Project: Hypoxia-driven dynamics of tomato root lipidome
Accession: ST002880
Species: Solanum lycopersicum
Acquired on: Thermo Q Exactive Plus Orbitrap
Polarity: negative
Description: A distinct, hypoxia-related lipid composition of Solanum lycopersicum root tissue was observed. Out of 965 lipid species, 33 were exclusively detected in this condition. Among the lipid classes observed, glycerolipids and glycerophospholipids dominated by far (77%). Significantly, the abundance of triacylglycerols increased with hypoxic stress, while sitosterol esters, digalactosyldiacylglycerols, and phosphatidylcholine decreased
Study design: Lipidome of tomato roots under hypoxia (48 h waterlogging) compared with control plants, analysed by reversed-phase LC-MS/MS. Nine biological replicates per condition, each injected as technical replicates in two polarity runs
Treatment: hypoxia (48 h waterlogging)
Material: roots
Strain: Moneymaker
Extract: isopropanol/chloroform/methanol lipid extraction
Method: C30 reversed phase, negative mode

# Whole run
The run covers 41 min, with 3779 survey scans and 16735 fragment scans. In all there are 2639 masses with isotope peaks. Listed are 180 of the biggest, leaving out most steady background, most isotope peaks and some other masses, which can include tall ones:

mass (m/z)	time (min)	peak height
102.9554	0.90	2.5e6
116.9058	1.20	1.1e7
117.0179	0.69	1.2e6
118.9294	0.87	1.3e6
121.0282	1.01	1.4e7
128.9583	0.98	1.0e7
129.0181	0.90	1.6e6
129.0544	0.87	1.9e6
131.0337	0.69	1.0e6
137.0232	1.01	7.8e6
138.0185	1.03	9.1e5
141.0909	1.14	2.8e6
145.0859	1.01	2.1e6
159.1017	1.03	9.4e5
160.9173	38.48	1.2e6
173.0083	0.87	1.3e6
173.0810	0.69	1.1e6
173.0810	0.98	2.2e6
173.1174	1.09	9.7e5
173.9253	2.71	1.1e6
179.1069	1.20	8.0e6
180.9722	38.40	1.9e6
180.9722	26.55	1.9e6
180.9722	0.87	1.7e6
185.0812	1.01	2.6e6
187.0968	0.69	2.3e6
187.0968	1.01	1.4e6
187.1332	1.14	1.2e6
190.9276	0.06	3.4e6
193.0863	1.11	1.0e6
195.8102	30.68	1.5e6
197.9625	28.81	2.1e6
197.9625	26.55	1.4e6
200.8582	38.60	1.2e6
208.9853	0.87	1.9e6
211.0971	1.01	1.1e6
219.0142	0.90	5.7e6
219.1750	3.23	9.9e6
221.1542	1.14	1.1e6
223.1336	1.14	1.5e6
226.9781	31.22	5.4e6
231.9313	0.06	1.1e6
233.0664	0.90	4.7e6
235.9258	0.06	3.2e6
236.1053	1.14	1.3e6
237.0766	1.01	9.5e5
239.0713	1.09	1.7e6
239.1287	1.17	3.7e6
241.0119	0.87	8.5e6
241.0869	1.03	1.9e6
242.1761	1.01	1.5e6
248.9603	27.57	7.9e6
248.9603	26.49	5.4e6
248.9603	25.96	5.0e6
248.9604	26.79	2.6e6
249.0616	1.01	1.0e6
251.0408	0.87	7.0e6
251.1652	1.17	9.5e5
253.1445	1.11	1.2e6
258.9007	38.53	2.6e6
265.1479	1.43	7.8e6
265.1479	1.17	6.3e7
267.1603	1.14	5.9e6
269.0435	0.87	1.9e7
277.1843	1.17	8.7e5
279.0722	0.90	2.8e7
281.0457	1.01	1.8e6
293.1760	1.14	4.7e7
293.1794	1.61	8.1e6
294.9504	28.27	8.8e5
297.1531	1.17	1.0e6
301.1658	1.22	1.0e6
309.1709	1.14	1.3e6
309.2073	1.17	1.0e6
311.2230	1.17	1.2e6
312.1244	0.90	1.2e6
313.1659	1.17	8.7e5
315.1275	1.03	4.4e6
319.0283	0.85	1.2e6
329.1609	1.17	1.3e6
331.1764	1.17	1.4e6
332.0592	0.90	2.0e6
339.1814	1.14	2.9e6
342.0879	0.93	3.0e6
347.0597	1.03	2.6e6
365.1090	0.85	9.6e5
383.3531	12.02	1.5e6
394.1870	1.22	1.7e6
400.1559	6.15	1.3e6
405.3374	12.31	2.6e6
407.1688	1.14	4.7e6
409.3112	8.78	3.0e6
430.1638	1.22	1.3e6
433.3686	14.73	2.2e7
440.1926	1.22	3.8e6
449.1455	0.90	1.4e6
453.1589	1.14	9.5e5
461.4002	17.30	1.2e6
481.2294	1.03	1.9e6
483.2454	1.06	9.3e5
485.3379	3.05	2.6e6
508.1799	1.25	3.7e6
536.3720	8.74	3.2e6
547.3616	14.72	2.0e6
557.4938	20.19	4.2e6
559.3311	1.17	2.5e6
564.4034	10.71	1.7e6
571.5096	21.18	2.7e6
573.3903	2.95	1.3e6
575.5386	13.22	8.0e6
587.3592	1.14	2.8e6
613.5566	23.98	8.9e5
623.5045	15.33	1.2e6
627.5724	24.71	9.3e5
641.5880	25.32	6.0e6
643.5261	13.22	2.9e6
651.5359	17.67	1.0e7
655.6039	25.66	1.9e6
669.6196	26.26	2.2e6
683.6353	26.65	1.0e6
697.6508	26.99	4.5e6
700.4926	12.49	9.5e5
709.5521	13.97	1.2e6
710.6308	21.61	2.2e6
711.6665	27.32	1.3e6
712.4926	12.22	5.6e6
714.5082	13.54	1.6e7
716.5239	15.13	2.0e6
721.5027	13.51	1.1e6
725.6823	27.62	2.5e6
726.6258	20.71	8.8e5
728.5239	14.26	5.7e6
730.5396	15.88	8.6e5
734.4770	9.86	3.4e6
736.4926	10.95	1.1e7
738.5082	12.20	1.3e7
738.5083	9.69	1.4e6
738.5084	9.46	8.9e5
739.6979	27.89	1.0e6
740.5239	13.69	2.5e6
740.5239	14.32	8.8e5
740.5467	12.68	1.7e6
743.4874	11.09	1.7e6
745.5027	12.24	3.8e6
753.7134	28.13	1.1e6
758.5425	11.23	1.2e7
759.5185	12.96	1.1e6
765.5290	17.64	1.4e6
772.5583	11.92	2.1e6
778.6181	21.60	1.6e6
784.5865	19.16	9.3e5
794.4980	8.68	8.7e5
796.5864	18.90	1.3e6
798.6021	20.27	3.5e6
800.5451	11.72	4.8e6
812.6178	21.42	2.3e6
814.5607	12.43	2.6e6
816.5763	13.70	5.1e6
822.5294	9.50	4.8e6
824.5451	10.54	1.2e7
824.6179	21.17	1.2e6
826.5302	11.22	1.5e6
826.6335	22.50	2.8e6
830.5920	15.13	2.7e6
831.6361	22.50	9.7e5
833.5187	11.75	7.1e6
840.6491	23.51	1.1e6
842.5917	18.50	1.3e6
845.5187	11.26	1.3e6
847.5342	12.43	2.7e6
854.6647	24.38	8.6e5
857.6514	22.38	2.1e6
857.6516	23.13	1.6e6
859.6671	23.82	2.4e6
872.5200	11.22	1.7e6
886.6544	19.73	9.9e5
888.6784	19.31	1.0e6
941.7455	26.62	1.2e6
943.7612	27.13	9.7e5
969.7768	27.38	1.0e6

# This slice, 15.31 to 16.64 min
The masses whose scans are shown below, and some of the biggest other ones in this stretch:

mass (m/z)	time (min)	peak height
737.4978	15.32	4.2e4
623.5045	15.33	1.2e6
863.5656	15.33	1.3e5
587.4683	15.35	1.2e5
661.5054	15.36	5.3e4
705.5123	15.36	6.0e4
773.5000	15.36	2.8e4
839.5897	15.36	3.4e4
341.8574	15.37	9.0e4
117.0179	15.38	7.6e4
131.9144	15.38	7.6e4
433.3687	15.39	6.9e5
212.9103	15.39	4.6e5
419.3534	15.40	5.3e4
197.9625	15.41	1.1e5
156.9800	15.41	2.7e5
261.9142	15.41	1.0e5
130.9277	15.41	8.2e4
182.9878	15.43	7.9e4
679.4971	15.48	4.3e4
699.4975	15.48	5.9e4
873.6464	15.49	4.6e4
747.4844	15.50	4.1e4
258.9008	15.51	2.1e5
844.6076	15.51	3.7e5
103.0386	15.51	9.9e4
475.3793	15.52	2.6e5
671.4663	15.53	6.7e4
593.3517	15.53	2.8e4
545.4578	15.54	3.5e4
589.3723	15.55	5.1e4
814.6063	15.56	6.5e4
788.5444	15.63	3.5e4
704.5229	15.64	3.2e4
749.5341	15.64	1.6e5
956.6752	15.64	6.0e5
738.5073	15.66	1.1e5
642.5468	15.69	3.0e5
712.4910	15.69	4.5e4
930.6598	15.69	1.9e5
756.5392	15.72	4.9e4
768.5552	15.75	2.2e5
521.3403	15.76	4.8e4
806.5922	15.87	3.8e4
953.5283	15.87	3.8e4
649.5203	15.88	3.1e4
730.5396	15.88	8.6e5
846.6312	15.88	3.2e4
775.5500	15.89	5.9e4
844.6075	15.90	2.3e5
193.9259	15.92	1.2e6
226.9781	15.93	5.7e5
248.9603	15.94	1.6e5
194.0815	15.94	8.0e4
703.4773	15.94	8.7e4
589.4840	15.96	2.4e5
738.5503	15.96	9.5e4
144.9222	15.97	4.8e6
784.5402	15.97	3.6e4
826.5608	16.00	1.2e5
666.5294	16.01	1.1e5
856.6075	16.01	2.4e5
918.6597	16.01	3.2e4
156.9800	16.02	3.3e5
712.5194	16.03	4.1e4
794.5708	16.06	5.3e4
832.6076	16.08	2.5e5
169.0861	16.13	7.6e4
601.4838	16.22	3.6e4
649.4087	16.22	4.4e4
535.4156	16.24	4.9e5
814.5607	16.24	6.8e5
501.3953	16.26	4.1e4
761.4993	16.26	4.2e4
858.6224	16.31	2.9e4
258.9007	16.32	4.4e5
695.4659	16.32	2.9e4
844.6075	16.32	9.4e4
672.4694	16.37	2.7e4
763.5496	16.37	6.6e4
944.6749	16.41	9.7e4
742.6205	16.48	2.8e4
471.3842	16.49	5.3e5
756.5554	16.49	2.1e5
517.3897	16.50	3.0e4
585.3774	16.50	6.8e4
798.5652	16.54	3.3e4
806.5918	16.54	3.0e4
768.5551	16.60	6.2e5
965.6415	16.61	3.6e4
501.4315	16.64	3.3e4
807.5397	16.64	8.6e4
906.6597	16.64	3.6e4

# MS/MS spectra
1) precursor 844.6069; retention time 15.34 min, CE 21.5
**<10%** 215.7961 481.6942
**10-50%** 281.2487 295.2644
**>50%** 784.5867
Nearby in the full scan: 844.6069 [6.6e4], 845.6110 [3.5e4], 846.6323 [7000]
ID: The fragments point to phosphatidylcholine: PC 18:1_19:1, C45H86NO8P, [M+HCOO]-.
Fragment ions: 281.2487 C18H33O2-; 295.2644 C19H35O2-; 784.5867 C44H83NO8P-

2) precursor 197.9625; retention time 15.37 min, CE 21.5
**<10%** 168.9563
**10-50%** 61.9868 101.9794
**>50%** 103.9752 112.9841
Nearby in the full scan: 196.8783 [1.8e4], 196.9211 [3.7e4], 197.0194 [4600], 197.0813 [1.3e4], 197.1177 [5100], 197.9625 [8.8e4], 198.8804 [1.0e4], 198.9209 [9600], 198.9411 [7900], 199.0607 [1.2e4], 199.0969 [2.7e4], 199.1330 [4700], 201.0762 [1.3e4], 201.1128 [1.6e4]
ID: Reads as inorganic or metal-containing ion. (p = 0.80)

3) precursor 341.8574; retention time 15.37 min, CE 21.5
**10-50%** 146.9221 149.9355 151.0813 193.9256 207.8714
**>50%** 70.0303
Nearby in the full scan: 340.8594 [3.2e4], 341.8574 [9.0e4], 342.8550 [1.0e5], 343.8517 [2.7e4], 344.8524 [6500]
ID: Reads as inorganic or metal-containing ion. (p = 0.80)

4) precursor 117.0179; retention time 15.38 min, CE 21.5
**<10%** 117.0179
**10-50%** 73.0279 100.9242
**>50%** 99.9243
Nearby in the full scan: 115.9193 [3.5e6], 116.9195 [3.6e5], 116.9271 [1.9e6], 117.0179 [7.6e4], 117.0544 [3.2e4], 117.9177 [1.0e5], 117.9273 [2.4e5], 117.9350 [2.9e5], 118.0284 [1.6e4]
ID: Reads as inorganic or metal-containing ion. (p = 0.80) The spectrum may be mixed.

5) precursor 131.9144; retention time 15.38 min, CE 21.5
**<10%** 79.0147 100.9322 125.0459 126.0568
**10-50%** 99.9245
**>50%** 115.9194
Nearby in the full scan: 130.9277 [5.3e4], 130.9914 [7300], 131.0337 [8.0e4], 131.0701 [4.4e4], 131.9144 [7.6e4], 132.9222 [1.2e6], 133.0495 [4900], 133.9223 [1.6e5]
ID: Reads as inorganic or metal-containing ion. This scan alone may not settle the call. (p = 0.78)

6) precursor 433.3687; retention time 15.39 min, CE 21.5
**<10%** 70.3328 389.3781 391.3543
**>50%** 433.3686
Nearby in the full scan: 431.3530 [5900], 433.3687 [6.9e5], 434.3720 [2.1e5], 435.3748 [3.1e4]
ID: C28H49O3-; most likely C28H50O3 as [M-H]-. No structure assigned. (p = 1.00). Likely class: Pyrans.
Fragment ions: 389.3781 C27H49O-; 433.3686 C28H49O3- precursor
Ranked candidates for C28H50O3 [M-H]-: 0.49 4-hydroxy-6-tricosylpyran-2-one, CCCCCCCCCCCCCCCCCCCCCCCc1cc(O)cc(=O)o1; 0.51 not listed

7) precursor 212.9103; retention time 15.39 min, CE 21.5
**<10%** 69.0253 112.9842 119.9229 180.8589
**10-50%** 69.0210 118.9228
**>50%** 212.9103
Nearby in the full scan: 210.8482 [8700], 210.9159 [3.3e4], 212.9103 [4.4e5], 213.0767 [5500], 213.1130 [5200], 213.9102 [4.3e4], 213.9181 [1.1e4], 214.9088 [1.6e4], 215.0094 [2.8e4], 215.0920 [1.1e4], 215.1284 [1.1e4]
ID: Reads as inorganic or metal-containing ion. This scan alone may not settle the call. (p = 0.78)

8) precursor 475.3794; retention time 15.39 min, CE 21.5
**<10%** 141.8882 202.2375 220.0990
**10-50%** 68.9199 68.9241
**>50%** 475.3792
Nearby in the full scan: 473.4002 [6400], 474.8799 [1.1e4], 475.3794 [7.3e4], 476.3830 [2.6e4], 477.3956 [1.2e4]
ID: Ion formula probably C30H51O4-. This scan alone may not settle the call.

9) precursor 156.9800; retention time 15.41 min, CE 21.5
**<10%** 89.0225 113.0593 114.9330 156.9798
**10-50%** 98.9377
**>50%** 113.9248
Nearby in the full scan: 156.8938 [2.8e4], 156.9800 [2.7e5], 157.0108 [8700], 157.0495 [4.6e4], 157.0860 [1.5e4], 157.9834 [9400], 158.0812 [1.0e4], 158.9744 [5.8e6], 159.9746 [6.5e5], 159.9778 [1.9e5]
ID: Reads as inorganic or metal-containing ion. (p = 0.80)

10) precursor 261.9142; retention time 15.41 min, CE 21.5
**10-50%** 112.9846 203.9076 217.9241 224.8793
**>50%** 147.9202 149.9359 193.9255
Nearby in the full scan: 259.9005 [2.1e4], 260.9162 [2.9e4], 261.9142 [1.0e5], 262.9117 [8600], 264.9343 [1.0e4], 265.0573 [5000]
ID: Reads as inorganic or metal-containing ion. (p = 0.80)

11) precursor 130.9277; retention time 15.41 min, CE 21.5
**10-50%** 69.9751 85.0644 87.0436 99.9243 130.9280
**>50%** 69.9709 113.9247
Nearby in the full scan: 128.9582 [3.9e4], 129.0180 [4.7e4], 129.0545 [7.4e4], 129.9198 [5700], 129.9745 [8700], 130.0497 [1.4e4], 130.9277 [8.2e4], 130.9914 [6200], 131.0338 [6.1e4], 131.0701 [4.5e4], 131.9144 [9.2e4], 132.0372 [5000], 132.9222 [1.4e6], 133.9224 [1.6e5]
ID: Reads as inorganic or metal-containing ion. (p = 0.80) The spectrum may be mixed.

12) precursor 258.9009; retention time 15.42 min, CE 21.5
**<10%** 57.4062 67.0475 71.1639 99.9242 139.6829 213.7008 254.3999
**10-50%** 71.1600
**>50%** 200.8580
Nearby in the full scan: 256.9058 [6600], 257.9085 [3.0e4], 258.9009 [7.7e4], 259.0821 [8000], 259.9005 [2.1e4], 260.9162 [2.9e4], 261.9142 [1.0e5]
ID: Reads as inorganic or metal-containing ion. This scan alone may not settle the call. (p = 0.78)

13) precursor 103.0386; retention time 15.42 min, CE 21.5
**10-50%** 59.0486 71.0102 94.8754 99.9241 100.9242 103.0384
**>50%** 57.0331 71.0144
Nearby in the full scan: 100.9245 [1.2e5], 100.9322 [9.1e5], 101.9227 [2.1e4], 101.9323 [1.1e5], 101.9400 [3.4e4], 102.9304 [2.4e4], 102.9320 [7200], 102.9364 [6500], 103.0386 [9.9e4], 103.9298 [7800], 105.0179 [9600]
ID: Mass differences fit CO2 to 59.0486, CH2O2 to 57.0331.

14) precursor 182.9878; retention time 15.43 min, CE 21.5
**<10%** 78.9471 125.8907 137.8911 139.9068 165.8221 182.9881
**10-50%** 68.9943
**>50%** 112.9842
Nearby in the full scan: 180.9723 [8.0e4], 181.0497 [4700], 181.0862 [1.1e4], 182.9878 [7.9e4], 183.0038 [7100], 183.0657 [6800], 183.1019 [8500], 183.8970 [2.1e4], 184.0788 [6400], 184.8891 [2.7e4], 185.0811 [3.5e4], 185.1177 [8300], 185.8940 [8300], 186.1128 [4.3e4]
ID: Reads as inorganic or metal-containing ion. (p = 0.80)

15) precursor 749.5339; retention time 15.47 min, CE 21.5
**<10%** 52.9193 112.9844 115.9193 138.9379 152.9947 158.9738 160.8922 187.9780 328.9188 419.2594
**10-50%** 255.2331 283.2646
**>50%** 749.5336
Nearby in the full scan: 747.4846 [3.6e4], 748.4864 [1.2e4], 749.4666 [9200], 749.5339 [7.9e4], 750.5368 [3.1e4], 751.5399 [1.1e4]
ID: phosphatidylglycerol (or its isomer BMP); PG 16:0_18:0; C40H79O10P; [M-H]-.
Fragment ions: 255.2331 C16H31O2-; 283.2646 C18H35O2-; 749.5336 C40H78O10P- precursor

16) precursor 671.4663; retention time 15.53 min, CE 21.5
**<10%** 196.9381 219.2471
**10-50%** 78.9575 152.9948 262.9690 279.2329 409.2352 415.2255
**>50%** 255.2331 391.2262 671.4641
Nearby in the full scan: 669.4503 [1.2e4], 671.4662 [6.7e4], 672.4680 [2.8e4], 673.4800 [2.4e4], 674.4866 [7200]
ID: Fragments are those of a phosphatidic acid. Mass fits PA 16:0_18:2, C37H69O8P, as [M-H]-.
Fragment ions: 152.9948 C3H6O5P-; 255.2331 C16H31O2-; 279.2329 C18H31O2-; 391.2262 C19H36O6P-; 409.2352 C19H38O7P-; 415.2255 C21H36O6P-; 671.4641 C37H68O8P- precursor

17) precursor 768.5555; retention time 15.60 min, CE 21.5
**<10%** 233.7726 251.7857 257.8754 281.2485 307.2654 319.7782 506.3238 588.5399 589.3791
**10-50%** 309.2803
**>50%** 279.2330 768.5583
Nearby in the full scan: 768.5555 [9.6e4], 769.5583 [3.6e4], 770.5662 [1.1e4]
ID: C43H79NO8P-; most likely C43H80NO8P as [M-H]-. No structure assigned. (p = 0.98).
Fragment ions: 279.2330 C18H31O2-; 281.2485 C18H33O2-; 309.2803 C20H37O2-; 506.3238 C25H49NO7P-; 768.5583 C43H79NO8P- precursor

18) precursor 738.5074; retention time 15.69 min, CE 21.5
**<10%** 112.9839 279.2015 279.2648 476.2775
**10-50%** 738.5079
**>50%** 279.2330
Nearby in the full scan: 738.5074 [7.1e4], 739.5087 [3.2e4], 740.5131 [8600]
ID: [M-H]- of PE 36:4, C41H74NO8P. (p = 0.96).
Fragment ions: 279.2330 C18H31O2-; 476.2775 C23H43NO7P-; 738.5079 C41H73NO8P- precursor

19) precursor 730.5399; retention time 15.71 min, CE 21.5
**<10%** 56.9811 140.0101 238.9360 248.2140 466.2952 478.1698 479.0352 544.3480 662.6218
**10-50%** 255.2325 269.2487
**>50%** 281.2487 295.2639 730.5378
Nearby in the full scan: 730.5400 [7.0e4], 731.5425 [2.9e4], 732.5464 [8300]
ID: C40H77NO8P-; most likely C40H78NO8P as [M-H]-. No structure assigned. (p = 0.99). Likely class: Glycerophospholipids.
Fragment ions: 255.2325 C16H31O2-; 269.2487 C17H33O2-; 281.2487 C18H33O2-; 295.2639 C19H35O2-; 730.5378 C40H77NO8P- precursor

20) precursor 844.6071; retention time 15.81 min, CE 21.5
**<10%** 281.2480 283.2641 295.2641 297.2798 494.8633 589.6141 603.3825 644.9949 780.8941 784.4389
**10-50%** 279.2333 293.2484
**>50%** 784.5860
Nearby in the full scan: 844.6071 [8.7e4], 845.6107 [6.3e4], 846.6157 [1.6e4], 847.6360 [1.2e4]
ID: PC 37:2, C45H86NO8P, [M+HCOO]-; phosphatidylcholine by its class-specific fragments. Sum composition; the individual chains are not resolved.
Fragment ions: 279.2333 C18H31O2-; 281.2480 C18H33O2-; 293.2484 C19H33O2-; 295.2641 C19H35O2-; 297.2798 C19H37O2-; 784.5860 C44H83NO8P-

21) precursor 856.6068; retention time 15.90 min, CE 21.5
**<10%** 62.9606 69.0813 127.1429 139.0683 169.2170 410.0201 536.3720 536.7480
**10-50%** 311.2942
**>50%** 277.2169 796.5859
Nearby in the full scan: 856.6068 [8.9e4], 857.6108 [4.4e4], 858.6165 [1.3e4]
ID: Level 3: PC 18:3_20:0 | C46H86NO8P | [M+HCOO]-.
Fragment ions: 277.2169 C18H29O2-; 536.3720 C27H55NO7P-; 796.5859 C45H83NO8P-

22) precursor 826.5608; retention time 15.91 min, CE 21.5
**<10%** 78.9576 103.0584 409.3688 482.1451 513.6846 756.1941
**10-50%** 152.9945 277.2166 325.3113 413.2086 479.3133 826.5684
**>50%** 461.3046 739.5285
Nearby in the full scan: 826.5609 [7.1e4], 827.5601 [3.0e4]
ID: C45H81NO10P-; most likely C45H82NO10P as [M-H]-. No structure assigned. (p = 0.98).
Fragment ions: 277.2166 C18H29O2-; 325.3113 C21H41O2-; 409.3688 C26H49O3-; 413.2086 C21H34O6P-; 461.3046 C24H46O6P-; 479.3133 C24H48O7P-; 739.5285 C42H76O8P-; 826.5684 C45H81NO10P- precursor

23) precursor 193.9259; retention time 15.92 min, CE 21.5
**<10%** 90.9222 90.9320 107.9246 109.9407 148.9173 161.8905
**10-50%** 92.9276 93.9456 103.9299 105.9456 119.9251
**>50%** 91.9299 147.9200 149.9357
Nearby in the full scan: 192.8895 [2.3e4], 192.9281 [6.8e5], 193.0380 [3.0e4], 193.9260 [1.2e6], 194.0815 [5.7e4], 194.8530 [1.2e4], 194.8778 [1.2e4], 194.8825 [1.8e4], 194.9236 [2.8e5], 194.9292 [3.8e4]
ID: Reads as inorganic or metal-containing ion. (p = 0.80)

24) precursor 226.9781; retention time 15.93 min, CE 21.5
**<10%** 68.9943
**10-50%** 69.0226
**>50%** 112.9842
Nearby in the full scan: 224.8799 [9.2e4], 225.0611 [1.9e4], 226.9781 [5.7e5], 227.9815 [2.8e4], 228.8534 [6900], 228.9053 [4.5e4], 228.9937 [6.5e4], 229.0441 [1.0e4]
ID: Reads as inorganic or metal-containing ion. This scan alone may not settle the call. (p = 0.78)

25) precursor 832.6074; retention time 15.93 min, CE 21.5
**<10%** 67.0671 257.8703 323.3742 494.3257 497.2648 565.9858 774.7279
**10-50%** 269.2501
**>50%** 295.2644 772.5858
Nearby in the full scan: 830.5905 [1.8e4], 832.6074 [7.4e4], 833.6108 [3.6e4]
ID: C45H87NO10P-; most likely C44H86NO8P as [M+HCOO]-. No structure assigned. (p = 1.00). Likely class: Glycerophospholipids.
Fragment ions: 295.2644 C19H35O2-; 772.5858 C43H83NO8P-

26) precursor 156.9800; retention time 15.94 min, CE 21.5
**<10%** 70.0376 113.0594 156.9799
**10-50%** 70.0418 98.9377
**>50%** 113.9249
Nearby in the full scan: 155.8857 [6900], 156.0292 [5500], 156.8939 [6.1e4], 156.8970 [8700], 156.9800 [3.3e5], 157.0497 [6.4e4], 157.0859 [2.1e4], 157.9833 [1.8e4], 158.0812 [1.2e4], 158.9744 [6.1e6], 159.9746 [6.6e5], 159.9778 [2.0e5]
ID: Reads as inorganic or metal-containing ion. (p = 0.80)

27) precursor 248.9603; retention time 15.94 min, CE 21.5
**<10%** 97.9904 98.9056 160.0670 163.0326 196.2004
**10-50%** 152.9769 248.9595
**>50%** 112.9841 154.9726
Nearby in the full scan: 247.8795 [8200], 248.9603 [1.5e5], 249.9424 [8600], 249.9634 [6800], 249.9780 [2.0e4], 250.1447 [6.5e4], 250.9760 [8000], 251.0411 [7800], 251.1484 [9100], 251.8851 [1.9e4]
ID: Reads as inorganic or metal-containing ion. (p = 0.80)

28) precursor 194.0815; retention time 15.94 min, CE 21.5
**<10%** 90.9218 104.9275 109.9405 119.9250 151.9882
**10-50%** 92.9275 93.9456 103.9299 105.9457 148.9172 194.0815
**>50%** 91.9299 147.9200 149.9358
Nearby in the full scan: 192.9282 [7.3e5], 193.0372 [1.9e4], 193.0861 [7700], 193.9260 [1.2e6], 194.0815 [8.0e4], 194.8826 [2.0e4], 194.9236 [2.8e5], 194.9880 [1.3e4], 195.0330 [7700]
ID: Reads as inorganic or metal-containing ion. (p = 0.80) The spectrum may be mixed.

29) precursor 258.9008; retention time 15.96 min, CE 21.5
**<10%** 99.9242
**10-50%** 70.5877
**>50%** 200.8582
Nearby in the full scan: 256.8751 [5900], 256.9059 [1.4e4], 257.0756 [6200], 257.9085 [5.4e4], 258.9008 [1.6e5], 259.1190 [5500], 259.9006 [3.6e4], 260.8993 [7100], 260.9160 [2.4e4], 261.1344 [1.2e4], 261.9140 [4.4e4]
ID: Reads as inorganic or metal-containing ion. This scan alone may not settle the call. (p = 0.78)

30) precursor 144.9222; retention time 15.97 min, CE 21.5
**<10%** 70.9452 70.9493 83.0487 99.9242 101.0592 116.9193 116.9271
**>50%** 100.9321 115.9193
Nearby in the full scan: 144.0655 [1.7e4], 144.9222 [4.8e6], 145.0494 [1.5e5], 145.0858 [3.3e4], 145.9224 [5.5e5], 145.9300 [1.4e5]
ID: Reads as inorganic or metal-containing ion. (p = 0.80)

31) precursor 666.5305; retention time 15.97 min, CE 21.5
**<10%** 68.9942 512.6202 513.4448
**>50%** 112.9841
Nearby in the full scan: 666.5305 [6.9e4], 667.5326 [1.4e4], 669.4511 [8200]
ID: Reads as inorganic or metal-containing ion. (p = 0.65)

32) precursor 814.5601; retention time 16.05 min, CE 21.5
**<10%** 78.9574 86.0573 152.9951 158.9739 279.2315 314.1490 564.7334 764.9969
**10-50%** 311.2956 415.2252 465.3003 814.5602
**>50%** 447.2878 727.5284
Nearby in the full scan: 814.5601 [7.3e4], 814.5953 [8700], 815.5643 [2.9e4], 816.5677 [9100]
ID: Ion formula C44H81NO10P-; adduct and structure open. (p = 1.00). Likely class: Glycerophospholipids.
Fragment ions: 152.9951 C3H6O5P-; 311.2956 C20H39O2-; 415.2252 C21H36O6P-; 447.2878 C23H44O6P-; 465.3003 C26H44NO4P-•; 727.5284 C41H76O8P-; 814.5602 C44H81NO10P- precursor

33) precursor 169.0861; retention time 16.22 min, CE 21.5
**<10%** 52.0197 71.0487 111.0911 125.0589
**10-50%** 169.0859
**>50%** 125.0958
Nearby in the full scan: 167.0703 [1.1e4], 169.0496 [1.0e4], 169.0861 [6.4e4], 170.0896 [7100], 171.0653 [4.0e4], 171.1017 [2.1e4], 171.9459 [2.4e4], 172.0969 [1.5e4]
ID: Mass differences fit CO2 to 125.0958.

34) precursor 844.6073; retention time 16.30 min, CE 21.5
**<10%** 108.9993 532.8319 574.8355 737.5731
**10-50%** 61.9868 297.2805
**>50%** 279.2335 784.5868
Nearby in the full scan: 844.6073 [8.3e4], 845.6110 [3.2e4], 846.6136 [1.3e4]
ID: Fragments are those of a phosphatidylcholine. Mass fits PC 18:2_19:0, C45H86NO8P, as [M+HCOO]-. Double-bond positions are not determined.
Fragment ions: 279.2335 C18H31O2-; 297.2805 C19H37O2-; 784.5868 C44H83NO8P-

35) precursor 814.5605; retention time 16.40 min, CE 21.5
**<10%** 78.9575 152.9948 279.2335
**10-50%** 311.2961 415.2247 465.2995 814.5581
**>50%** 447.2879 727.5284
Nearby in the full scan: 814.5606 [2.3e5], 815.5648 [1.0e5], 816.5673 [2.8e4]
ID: Level 3: PS 18:2_20:0 | C44H82NO10P | [M-H]-. Double-bond positions are not determined.
Fragment ions: 279.2335 C18H31O2-; 311.2961 C20H39O2-; 415.2247 C21H36O6P-; 447.2879 C23H44O6P-; 465.2995 C23H46O7P-; 727.5284 C41H76O8P-; 814.5581 C44H81NO10P- precursor

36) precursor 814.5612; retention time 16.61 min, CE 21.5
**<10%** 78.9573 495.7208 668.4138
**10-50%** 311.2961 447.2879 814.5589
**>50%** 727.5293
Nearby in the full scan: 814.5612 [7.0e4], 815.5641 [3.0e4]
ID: Ion formula C44H81NO10P-; adduct and structure open. (p = 1.00).
Fragment ions: 311.2961 C20H39O2-; 447.2879 C23H44O6P-; 727.5293 C41H76O8P-; 814.5589 C44H81NO10P- precursor

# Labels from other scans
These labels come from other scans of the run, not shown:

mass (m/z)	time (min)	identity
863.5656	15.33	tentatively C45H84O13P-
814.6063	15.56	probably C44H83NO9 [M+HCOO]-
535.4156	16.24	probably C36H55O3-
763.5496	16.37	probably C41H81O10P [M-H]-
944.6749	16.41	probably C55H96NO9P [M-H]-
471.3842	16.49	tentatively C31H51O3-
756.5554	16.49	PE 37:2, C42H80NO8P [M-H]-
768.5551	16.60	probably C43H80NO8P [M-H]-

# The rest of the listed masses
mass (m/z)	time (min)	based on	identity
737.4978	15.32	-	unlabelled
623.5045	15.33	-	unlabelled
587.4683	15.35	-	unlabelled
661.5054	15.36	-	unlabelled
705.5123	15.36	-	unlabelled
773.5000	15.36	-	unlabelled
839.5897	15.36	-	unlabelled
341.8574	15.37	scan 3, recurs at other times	probably an inorganic or metal-containing ion (perhaps background, or a peak's tail)
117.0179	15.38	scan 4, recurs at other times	probably an inorganic or metal-containing ion (perhaps background, or a peak's tail)
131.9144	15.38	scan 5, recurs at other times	probably an inorganic or metal-containing ion (perhaps background, or a peak's tail)
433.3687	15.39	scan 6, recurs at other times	probably C28H50O3 [M-H]- (perhaps background, or a peak's tail)
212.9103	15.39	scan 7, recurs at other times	probably an inorganic or metal-containing ion (perhaps background, or a peak's tail)
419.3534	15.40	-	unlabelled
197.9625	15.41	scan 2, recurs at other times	probably an inorganic or metal-containing ion (perhaps background, or a peak's tail)
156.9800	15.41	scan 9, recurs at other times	probably an inorganic or metal-containing ion (perhaps background, or a peak's tail)
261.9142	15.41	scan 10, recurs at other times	probably an inorganic or metal-containing ion (perhaps background, or a peak's tail)
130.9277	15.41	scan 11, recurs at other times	probably an inorganic or metal-containing ion (perhaps background, or a peak's tail)
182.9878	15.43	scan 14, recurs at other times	probably an inorganic or metal-containing ion (perhaps background, or a peak's tail)
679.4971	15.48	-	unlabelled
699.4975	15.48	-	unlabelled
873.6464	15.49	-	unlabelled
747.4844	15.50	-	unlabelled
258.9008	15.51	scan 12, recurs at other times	probably an inorganic or metal-containing ion (perhaps background, or a peak's tail)
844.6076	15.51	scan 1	PC 18:1_19:1, C45H86NO8P [M+HCOO]-
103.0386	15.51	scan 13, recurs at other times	unlabelled (perhaps background, or a peak's tail)
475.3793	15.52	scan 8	tentatively C30H51O4-
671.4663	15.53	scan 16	PA 16:0_18:2, C37H69O8P [M-H]-
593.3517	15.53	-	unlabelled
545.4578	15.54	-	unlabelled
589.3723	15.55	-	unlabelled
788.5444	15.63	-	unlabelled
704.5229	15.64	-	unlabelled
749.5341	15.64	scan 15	PG 16:0_18:0 or its isomer BMP, C40H79O10P [M-H]-
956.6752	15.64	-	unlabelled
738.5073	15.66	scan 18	PE 36:4, C41H74NO8P [M-H]-
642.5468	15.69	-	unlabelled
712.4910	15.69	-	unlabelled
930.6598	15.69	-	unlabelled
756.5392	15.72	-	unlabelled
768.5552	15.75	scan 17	probably C43H80NO8P [M-H]-
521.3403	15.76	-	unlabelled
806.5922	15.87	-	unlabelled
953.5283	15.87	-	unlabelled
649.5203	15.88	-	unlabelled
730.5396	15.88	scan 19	probably C40H78NO8P [M-H]-
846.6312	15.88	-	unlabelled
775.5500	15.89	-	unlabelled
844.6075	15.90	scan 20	PC 37:2, C45H86NO8P [M+HCOO]-
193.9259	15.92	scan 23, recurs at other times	probably an inorganic or metal-containing ion (perhaps background, or a peak's tail)
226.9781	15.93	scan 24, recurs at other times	probably an inorganic or metal-containing ion (perhaps background, or a peak's tail)
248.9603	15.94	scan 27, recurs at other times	probably an inorganic or metal-containing ion (perhaps background, or a peak's tail)
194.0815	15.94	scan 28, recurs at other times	probably an inorganic or metal-containing ion (perhaps background, or a peak's tail)
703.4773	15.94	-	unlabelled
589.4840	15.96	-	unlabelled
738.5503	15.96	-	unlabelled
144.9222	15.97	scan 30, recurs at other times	probably an inorganic or metal-containing ion (perhaps background, or a peak's tail)
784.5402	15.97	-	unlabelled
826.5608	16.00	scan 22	probably C45H82NO10P [M-H]-
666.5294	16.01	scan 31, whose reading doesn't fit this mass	unlabelled
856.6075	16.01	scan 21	PC 18:3_20:0, C46H86NO8P [M+HCOO]-
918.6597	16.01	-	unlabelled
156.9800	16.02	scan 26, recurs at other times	probably an inorganic or metal-containing ion (perhaps background, or a peak's tail)
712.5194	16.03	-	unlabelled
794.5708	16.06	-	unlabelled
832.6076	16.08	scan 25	probably C44H86NO8P [M+HCOO]-
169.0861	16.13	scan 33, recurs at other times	unlabelled (perhaps background, or a peak's tail)
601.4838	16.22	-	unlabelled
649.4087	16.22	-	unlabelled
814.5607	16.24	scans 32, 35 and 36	PS 18:2_20:0, C44H82NO10P [M-H]-
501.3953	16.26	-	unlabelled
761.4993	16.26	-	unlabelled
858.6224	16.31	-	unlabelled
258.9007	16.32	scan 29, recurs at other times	probably an inorganic or metal-containing ion (perhaps background, or a peak's tail)
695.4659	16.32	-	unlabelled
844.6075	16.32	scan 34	PC 18:2_19:0, C45H86NO8P [M+HCOO]-
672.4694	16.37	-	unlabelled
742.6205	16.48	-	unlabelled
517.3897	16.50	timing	probably [M+HCOO]- of the molecule that gives 471.3842 (tentatively C31H52O3)
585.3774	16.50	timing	probably [M+CF3COO]- of the molecule that gives 471.3842 (tentatively C31H52O3)
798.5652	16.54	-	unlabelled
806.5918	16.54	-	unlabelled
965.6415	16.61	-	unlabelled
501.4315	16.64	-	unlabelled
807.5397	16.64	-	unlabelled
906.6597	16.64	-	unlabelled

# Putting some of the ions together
- At 16.49 min, 3 masses probably come from one molecule, C31H52O3: 471.3842 [M-H]-, 517.3897 [M+HCOO]- and 585.3774 [M+CF3COO]-.